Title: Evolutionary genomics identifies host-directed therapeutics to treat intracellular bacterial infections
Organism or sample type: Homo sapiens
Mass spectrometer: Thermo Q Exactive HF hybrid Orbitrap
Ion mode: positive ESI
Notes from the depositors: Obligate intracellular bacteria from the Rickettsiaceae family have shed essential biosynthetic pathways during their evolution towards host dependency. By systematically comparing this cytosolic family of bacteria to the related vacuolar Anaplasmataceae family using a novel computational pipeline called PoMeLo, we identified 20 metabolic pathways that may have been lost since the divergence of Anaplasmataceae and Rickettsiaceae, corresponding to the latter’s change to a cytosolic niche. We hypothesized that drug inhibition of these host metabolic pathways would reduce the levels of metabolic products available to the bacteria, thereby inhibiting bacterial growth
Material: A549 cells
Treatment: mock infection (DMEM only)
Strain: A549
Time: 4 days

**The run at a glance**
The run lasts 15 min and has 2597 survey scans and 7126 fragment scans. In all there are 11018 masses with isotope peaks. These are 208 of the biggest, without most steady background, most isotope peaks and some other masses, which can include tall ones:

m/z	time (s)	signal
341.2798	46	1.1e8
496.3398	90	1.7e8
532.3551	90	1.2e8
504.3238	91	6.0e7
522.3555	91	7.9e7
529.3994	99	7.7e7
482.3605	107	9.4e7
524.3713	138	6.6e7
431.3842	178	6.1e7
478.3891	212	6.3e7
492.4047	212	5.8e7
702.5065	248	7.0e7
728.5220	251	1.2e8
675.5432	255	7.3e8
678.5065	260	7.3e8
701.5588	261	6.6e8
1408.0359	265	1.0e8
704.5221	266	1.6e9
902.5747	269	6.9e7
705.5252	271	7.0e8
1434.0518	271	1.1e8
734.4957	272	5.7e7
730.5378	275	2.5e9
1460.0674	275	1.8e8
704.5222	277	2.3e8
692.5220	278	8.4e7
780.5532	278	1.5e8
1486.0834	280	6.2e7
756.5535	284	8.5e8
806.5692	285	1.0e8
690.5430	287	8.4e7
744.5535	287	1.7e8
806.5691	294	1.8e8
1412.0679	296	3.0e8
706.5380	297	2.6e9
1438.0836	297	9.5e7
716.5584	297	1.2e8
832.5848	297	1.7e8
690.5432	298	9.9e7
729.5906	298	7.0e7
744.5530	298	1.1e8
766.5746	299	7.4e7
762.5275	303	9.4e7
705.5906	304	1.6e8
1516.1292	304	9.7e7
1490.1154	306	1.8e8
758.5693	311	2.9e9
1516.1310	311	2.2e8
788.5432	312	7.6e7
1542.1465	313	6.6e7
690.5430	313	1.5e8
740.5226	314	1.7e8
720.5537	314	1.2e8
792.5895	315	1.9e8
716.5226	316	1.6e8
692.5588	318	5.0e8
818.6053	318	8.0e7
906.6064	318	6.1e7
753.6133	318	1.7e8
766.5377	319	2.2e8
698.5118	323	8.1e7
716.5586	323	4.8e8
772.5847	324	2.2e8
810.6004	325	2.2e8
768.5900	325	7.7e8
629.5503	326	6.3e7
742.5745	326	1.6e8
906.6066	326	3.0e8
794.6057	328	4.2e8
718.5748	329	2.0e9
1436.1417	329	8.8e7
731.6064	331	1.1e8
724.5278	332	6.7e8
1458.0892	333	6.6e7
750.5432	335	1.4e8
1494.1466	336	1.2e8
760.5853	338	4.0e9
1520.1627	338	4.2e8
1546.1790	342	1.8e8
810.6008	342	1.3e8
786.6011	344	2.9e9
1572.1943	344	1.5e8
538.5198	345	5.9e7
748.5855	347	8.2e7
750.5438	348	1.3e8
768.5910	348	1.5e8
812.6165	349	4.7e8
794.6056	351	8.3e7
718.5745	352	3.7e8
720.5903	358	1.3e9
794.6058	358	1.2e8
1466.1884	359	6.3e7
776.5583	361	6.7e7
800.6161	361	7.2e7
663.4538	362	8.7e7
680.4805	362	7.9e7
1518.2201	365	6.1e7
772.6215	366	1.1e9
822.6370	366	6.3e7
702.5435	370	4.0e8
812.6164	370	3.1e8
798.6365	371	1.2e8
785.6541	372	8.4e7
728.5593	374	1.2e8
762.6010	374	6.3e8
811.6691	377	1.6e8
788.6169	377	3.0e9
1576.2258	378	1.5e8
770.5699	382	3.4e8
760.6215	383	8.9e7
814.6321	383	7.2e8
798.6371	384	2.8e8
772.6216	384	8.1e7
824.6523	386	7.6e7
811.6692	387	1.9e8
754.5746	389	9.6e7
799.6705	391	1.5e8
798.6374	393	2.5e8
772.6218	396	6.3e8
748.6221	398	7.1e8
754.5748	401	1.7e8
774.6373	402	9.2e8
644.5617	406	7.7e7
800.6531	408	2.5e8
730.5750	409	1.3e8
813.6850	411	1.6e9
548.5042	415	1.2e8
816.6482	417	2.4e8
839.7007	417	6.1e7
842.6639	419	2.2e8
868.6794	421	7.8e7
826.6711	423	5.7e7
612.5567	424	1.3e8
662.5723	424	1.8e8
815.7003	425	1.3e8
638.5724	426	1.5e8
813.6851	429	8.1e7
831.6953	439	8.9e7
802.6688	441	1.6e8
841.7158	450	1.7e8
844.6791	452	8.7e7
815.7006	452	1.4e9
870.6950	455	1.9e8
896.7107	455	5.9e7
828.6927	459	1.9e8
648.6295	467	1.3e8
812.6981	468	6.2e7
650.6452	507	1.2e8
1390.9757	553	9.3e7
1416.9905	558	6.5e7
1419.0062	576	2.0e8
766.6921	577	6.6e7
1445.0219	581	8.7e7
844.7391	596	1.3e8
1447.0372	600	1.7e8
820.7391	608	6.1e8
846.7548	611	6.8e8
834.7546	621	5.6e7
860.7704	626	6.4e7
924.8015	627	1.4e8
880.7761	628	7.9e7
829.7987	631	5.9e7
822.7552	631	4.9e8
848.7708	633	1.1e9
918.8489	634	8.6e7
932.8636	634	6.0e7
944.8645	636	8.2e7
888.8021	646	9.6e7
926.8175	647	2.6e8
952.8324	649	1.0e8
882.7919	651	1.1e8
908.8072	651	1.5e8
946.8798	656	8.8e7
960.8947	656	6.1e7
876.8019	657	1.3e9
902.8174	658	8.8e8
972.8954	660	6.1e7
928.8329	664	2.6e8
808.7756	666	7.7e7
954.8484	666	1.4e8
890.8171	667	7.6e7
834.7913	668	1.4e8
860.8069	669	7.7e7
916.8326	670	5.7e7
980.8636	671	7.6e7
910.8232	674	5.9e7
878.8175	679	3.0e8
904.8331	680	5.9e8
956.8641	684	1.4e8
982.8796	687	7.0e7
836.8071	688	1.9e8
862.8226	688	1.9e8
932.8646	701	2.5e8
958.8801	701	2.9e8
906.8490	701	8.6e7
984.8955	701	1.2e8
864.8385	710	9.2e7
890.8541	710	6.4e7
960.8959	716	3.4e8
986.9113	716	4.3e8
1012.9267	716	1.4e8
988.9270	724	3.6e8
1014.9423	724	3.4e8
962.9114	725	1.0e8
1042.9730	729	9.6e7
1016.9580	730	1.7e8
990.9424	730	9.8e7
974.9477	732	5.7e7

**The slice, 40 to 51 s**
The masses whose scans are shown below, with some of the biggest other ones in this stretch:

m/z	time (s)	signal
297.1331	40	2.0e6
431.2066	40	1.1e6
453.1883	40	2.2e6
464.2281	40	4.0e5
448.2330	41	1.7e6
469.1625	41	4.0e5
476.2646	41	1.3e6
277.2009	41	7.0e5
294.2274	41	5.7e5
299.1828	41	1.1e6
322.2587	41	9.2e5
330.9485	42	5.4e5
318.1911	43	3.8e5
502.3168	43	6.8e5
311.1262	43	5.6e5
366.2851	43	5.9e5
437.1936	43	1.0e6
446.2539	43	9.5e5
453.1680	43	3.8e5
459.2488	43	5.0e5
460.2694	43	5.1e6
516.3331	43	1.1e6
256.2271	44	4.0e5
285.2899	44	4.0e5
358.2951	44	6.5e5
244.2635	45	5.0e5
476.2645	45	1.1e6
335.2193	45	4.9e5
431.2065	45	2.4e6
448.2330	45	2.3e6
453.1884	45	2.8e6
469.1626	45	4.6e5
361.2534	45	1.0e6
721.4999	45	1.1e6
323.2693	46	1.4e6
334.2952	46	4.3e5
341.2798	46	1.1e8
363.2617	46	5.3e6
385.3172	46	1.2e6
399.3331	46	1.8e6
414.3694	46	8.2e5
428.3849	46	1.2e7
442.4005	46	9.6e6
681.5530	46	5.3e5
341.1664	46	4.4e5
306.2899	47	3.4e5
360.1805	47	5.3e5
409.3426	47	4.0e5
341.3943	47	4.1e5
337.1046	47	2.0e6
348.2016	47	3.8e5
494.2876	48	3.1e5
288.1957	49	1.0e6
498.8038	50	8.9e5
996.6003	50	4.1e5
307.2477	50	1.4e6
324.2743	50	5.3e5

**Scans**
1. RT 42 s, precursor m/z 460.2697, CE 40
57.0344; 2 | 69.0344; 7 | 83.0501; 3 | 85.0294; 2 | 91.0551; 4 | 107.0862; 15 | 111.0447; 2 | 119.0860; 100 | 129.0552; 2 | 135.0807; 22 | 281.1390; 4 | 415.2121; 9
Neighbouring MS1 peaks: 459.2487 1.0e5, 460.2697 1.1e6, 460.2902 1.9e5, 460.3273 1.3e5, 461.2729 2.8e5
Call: Tentative composition C26H38NO6+. A better scan would help confirm this. Confidence 0.70.
Peaks:
  135.0807 = C9H11O+
  119.0860 = C9H11+
  107.0862 = C8H11+
  69.0344 = C4H5O+

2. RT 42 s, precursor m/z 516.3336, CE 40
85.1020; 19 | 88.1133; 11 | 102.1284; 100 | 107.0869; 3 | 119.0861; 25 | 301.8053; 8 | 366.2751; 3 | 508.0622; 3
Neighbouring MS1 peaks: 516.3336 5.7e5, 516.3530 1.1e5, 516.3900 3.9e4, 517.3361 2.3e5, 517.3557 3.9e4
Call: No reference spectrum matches. No formula scored well. By mass alone: 119.0861 C9H11+, 102.1284 C6H16N+, 85.1020 C6H13+.

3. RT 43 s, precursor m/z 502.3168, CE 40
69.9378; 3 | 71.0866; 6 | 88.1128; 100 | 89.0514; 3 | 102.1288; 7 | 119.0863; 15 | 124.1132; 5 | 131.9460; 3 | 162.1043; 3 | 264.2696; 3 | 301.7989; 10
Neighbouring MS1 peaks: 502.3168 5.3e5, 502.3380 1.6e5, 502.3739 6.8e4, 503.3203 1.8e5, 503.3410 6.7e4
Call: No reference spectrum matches. Tentative formulas, best first: C29H44NO6+, score 0.73. Assuming C29H44NO6+: assigned product ions: 119.0863 C9H11+, 71.0866 C5H11+.

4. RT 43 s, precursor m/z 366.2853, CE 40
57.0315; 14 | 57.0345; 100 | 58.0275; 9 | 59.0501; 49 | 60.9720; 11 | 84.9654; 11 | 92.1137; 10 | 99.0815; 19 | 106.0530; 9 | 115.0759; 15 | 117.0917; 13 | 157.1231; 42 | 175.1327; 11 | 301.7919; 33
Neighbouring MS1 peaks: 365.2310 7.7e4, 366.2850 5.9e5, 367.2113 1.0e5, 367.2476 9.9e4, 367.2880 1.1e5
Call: Tentative composition C18H40NO6+. Confidence 0.74.
Peaks:
  157.1231 = C9H17O2+
  117.0917 = C6H13O2+
  115.0759 = C6H11O2+
  99.0815 = C6H11O+
  59.0501 = C3H7O+
  57.0345 = C3H5O+

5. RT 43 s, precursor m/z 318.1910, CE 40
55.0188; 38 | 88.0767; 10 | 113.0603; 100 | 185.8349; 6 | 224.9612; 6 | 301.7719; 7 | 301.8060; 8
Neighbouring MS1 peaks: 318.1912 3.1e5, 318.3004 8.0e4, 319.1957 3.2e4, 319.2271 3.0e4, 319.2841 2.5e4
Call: Ion C15H28NO6+, likely [M+NH4]+ of C15H24O6; structure open. Confidence 0.85.
Chance of each structure for C15H24O6 [M+NH4]+:
  C=CC(=O)OCC(C)OCC(C)OC(C)COC(=O)C=C (0.21)
  2-[2-(2-prop-2-enoyloxypropoxy)propoxy]propyl prop-2-enoate, C=CC(=O)OCC(C)OCC(C)OCC(C)OC(=O)C=C (0.17)
  C=CC(=O)OC(C)COCC(C)OCC(C)OC(=O)C=C (0.05)
  not listed (0.57)
Peaks:
  113.0603 = C6H9O2+
  55.0188 = C3H3O+

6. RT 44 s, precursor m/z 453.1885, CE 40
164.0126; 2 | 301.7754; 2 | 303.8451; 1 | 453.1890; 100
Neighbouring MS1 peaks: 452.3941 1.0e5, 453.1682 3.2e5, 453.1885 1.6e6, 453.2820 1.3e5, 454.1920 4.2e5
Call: Ion formula C24H30NaO7+; adduct and structure open. Another ion of the same compound would help confirm this.

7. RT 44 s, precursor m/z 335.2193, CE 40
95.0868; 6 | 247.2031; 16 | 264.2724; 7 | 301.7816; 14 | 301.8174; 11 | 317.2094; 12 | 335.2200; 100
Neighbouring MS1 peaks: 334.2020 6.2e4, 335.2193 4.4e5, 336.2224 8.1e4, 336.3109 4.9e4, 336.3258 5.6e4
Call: Tentative composition C18H32NaO4+. A better scan would help confirm this.

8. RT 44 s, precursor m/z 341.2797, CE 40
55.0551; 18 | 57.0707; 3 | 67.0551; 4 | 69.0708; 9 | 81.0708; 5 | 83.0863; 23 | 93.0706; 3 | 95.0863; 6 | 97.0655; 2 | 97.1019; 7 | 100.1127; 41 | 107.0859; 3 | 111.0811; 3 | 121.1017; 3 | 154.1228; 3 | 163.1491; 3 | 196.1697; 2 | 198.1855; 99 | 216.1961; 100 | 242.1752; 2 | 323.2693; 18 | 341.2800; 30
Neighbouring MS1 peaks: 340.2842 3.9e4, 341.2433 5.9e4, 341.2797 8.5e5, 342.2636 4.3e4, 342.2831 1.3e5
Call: Ion formula C19H37N2O3+; adduct and structure open.

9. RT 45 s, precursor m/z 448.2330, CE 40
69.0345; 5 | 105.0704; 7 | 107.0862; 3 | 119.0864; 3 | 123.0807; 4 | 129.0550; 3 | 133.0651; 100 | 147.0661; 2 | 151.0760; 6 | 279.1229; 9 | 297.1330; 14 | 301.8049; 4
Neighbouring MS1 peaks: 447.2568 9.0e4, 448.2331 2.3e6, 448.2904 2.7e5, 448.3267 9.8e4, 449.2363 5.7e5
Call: Elutes with scan 6, and the two masses fit one molecule, C24H30O7, as [M+Na]+ there and [M+NH4]+ here. The ion is then C24H34NO7+.
Peaks:
  151.0760 = C9H11O2+
  133.0651 = C9H9O+
  123.0807 = C8H11O+
  105.0704 = C8H9+
  69.0345 = C4H5O+

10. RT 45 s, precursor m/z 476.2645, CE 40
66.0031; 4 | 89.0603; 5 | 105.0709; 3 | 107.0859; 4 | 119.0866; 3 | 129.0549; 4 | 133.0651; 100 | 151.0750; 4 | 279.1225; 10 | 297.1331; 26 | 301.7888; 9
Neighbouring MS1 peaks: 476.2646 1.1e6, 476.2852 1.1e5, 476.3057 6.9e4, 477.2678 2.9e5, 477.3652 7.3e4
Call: Tentative composition C26H38NO7+. Confidence 0.52.
Peaks:
  133.0651 = C9H9O+

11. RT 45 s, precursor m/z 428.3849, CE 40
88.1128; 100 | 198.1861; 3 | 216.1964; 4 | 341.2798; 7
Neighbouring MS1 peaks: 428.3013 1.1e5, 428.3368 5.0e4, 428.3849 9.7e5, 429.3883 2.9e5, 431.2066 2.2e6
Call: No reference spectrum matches. Tentative formulas, best first: C24H50N3O3+, score 0.89. If right, neutral C24H49N3O3, [M+H]+. By mass alone: 88.1128 C5H14N+.

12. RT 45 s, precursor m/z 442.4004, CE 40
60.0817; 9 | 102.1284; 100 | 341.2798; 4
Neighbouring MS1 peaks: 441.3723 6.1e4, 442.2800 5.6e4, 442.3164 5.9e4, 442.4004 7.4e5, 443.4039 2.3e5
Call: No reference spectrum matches. Tentative formulas, best first: C25H52N3O3+, score 0.85. If right, neutral C25H51N3O3, [M+H]+. Assuming C25H52N3O3+: fragments: 102.1284 C6H16N+, 60.0817 C3H10N+.

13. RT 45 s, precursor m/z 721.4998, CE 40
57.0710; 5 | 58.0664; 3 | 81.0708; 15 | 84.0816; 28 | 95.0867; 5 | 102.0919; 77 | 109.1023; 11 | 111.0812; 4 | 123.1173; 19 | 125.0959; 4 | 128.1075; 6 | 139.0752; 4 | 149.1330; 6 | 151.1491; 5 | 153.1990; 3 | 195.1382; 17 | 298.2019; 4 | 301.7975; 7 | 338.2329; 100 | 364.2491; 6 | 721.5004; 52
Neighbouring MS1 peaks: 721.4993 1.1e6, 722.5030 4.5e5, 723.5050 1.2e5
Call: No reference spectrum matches. No formula scored well. By mass alone: 149.1330 C11H17+, 128.1075 C7H14NO+, 123.1173 C9H15+, 109.1023 C8H13+, 102.0919 C5H12NO+, 84.0816 C5H10N+, 81.0708 C6H9+.

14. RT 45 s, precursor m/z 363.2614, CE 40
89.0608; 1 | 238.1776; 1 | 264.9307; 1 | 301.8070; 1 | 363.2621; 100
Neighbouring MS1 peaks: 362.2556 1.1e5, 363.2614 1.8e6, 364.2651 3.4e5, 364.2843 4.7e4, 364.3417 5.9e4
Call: Comes out with scan 8, and together they fit one molecule, C19H36N2O3, as [M+H]+ there and [M+Na]+ here. So this ion is probably C19H36N2NaO3+.

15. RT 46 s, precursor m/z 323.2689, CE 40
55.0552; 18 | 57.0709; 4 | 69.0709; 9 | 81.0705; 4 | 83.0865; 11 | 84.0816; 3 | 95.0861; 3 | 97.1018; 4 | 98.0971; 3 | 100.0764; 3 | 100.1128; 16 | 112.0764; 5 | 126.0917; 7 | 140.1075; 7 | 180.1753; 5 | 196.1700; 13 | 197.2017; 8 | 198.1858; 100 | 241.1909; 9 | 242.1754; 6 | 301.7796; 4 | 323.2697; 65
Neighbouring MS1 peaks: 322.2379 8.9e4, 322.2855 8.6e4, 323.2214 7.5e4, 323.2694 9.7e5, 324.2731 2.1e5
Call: Comes out with scan 8, and the two masses fit one molecule, C19H36N2O3, as [M+H]+ there and [M+H-H2O]+ here. [M+H-H2O]+ of C19H36N2O3; a weak lead is CUDA (internal standard), O=C(O)CCCCCCCCCCCNC(=O)NC1CCCCC1 or something close to it. Confidence 0.66.
Peaks:
  323.2697 = C19H35N2O2+ (precursor)
  198.1858 = C12H24NO+
  197.2017 = C12H25N2+
  196.1700 = C12H22NO+
  180.1753 = C12H22N+
  140.1075 = C8H14NO+
  126.0917 = C7H12NO+
  112.0764 = C6H10NO+
  100.1128 = C6H14N+
  97.1018 = C7H13+
  83.0865 = C6H11+
  81.0705 = C6H9+
  69.0709 = C5H9+
  55.0552 = C4H7+

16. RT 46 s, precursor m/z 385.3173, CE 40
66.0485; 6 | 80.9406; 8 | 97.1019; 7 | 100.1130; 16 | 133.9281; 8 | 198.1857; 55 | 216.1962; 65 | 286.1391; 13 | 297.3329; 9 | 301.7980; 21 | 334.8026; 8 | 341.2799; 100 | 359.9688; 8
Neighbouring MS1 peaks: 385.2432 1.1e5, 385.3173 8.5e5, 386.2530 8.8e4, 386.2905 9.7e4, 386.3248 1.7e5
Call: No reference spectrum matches. No formula scored well. By mass alone: 100.1130 C6H14N+, 97.1019 C7H13+.

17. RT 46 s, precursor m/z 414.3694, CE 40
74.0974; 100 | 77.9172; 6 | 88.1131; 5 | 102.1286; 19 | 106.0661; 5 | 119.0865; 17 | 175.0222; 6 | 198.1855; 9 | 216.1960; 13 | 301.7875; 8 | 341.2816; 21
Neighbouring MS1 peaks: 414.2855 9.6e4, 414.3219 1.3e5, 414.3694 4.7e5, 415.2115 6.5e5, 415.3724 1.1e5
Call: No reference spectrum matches. Tentative formulas, best first: C23H48N3O3+, score 0.78. If right, neutral C23H47N3O3, [M+H]+. Assuming C23H48N3O3+: fragment formulas: 341.2816 C19H37N2O3+, 198.1855 C12H24NO+, 119.0865 C9H11+, 106.0661 C7H8N+, 102.1286 C6H16N+, 88.1131 C5H14N+, 74.0974 C4H12N+.

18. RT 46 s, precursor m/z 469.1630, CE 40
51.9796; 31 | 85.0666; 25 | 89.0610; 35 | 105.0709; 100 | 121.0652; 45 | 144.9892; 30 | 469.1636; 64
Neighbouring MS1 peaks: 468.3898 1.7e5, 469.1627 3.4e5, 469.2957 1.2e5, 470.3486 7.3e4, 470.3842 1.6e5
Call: Comes out with scan 9, and together they fit one molecule, C24H30O7, as [M+NH4]+ there and [M+K]+ here. That would make the ion C24H30KO7+.
Peaks:
  469.1636 = C24H30KO7+ (precursor)
  121.0652 = C8H9O+
  105.0709 = C8H9+

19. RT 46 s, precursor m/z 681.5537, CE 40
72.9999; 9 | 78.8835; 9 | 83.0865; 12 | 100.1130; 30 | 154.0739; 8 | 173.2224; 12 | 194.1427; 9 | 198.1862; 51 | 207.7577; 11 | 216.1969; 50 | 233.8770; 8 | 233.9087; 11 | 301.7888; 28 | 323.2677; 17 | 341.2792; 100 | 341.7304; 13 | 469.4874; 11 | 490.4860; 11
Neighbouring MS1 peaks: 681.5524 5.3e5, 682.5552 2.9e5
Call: Appears at about the same time as scan 15, and together they fit one molecule, C19H36N2O3, as [M+H-H2O]+ there and [2M+H]+ here. From this scan alone: The ion at 341.2792 would be the monomer if this is a proton-bound dimer. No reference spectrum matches. No formula scored well. By mass alone: 100.1130 C6H14N+, 83.0865 C6H11+.

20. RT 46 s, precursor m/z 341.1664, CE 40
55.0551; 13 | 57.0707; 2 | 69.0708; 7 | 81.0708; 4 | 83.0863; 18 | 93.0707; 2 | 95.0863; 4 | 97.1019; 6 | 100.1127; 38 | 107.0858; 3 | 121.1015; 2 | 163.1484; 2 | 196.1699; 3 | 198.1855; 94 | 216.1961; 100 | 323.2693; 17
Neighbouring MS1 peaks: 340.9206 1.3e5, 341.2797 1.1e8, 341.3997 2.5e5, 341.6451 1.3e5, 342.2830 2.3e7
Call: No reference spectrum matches. No formula scored well. By mass alone: 100.1127 C6H14N+, 97.1019 C7H13+, 83.0863 C6H11+, 69.0708 C5H9+, 55.0551 C4H7+. The spectrum may be mixed.

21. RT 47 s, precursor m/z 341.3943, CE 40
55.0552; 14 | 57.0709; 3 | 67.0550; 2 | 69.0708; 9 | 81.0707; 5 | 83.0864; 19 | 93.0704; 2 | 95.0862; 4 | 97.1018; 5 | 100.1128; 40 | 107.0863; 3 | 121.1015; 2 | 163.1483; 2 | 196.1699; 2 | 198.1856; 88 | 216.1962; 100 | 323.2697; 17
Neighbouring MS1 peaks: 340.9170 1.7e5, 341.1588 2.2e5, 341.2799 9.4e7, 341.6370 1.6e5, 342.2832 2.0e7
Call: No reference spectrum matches. No formula scored well. By mass alone: 100.1128 C6H14N+, 97.1018 C7H13+, 83.0864 C6H11+, 69.0708 C5H9+. The spectrum may be mixed.

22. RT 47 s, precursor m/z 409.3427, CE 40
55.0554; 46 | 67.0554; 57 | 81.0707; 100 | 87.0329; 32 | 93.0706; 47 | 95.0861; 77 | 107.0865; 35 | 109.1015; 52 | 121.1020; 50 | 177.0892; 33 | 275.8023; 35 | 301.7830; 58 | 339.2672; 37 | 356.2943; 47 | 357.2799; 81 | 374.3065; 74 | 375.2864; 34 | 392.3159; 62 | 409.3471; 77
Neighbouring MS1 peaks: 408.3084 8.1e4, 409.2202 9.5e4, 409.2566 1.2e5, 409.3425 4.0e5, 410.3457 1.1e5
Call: Tentative composition C24H45N2O3+. Confidence 0.78.
Peaks:
  409.3471 = C24H45N2O3+ (precursor)
  374.3065 = C24H40NO2+ (loss of H2O + NH3)
  339.2672 = C19H35N2O3+ (loss of C5H10)
  121.1020 = C9H13+
  109.1015 = C8H13+
  107.0865 = C8H11+
  95.0861 = C7H11+
  93.0706 = C7H9+
  81.0707 = C6H9+
  67.0554 = C5H7+
  55.0554 = C4H7+

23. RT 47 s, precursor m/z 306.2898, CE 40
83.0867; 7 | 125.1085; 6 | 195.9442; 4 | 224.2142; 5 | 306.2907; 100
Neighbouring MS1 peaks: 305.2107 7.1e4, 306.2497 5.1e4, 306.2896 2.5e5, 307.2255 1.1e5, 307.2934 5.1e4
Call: [M+H]+ of C19H35N3; best candidate, uncertain: 1,2,3-tricyclohexylguanidine, C1CCC(N=C(NC2CCCCC2)NC2CCCCC2)CC1. Confidence 0.69.
Chance of each structure for C19H35N3 [M+H]+:
  1,2,3-tricyclohexylguanidine, C1CCC(N=C(NC2CCCCC2)NC2CCCCC2)CC1 (0.69)
  not listed (0.31)
Peaks:
  306.2907 = C19H36N3+ (precursor)
  224.2142 = C13H26N3+ (loss of C6H10)
  125.1085 = C7H13N2+
  83.0867 = C6H11+

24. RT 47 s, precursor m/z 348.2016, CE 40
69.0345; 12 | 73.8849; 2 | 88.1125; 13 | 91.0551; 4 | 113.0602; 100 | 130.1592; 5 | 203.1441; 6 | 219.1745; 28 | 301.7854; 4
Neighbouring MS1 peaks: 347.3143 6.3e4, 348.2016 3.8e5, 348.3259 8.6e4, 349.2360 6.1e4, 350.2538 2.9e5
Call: Ion C16H30NO7+, likely [M+NH4]+ of C16H26O7; structure open. Confidence 0.85.
Chance of each structure for C16H26O7 [M+NH4]+:
  Tetraethylene glycol dimethacrylate, C=C(C)C(=O)OCCOCCOCCOCCOC(=O)C(=C)C (0.47)
  C=C(C)C(=O)OCCOCC(OCC)OCCOC(=O)C(=C)C (0.04)
  not listed (0.49)
Peaks:
  203.1441 = C14H19O+
  113.0602 = C6H9O2+
  69.0345 = C4H5O+

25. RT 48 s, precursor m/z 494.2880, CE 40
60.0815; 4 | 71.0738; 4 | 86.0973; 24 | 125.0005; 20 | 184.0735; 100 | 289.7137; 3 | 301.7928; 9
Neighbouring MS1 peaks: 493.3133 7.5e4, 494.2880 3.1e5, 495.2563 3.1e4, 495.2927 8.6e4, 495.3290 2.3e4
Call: Ion C23H45NO8P+, likely [M+H]+ of C23H44NO8P; structure open. Confidence 0.75.
Peaks:
  184.0735 = C5H15NO4P+
  125.0005 = C2H6O4P+
  86.0973 = C5H12N+
  60.0815 = C3H10N+

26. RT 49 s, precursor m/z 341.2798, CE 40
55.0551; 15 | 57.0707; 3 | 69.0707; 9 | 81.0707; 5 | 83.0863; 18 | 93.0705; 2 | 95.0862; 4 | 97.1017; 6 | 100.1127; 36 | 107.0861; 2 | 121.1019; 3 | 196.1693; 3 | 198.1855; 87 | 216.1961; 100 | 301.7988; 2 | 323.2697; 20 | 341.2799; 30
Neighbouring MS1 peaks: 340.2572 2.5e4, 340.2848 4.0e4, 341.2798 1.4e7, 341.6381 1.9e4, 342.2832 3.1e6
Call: Elutes with scan 15, and together they fit one molecule, C19H36N2O3, as [M+H-H2O]+ there and [M+H]+ here. So this ion is probably C19H37N2O3+.

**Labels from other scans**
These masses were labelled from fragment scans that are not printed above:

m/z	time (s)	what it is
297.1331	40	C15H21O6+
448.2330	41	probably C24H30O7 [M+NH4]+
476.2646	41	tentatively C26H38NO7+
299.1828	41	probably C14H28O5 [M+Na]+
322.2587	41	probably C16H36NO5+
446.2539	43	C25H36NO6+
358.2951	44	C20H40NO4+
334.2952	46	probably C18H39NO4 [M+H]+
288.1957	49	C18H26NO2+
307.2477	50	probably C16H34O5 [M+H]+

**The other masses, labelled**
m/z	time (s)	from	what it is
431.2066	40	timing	probably [M+H]+ of the molecule that gives 448.2330 (C24H30O7)
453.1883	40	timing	probably [M+Na]+ of the molecule that gives 448.2330 (C24H30O7)
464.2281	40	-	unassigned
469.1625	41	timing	probably [M+K]+ of the molecule that gives 448.2330 (C24H30O7)
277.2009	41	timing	probably [M+H]+ of the molecule that gives 299.1828 (C14H28O5)
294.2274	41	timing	probably [M+NH4]+ of the molecule that gives 299.1828 (C14H28O5)
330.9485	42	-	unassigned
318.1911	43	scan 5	probably C15H24O6 [M+NH4]+
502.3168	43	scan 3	unassigned
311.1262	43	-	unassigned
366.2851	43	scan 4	tentatively C18H40NO6+
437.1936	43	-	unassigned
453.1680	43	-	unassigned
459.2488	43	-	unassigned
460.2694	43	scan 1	tentatively C26H38NO6+
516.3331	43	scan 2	unassigned
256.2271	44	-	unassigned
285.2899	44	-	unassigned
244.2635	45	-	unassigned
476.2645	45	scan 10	tentatively C26H38NO7+
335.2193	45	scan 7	tentatively C18H32NaO4+
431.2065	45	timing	probably [M+H]+ of the molecule that gives 448.2330 (C24H30O7)
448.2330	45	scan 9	probably C24H30O7 [M+NH4]+
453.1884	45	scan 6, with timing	probably [M+Na]+ of the molecule that gives 448.2330 (C24H30O7)
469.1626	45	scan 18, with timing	probably [M+K]+ of the molecule that gives 448.2330 (C24H30O7)
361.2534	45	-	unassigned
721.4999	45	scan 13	unassigned
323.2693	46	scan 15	tentatively CUDA (internal standard) or an isomer, C19H36N2O3 [M+H-H2O]+, often an added standard
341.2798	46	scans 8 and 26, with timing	probably [M+H]+ of the molecule that gives 323.2693 (tentatively CUDA (internal standard) or an isomer), often an added standard
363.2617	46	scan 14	probably C19H36N2NaO3+
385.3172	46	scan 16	unassigned
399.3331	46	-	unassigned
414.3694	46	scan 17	unassigned
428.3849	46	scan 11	unassigned
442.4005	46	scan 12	unassigned
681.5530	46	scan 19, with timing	probably [2M+H]+ of the molecule that gives 323.2693 (tentatively CUDA (internal standard) or an isomer), often an added standard
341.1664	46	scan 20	unassigned
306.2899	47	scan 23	tentatively 1,2,3-tricyclohexylguanidine, C19H35N3 [M+H]+, usually a lab contaminant
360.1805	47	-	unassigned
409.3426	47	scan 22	tentatively C24H45N2O3+
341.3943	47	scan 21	unassigned
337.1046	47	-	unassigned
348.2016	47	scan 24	probably C16H26O7 [M+NH4]+
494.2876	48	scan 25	probably C23H44NO8P [M+H]+
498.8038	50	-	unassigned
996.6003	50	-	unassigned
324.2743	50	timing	probably [M+NH4]+ of the molecule that gives 307.2477 (C16H34O5)

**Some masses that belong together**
- At 41 s, 4 masses probably come from one molecule, C24H30O7: 448.2330 [M+NH4]+, 431.2066 [M+H]+, 453.1883 [M+Na]+ and 469.1625 [M+K]+.
- At 41 s, 3 masses probably come from one molecule, C14H28O5: 299.1828 [M+Na]+, 277.2009 [M+H]+ and 294.2274 [M+NH4]+.
- At 45 s, 4 masses probably come from one molecule, C24H30O7: 448.2330 [M+NH4]+, 431.2065 [M+H]+, 453.1884 [M+Na]+ and 469.1626 [M+K]+.
- At 46 s, 3 masses probably come from one molecule, tentatively CUDA (internal standard) or an isomer (C19H36N2O3), often an added standard: 323.2693 [M+H-H2O]+, 341.2798 [M+H]+ and 681.5530 [2M+H]+.
- At 50 s, 2 masses probably come from one molecule, C16H34O5: 307.2477 [M+H]+ and 324.2743 [M+NH4]+.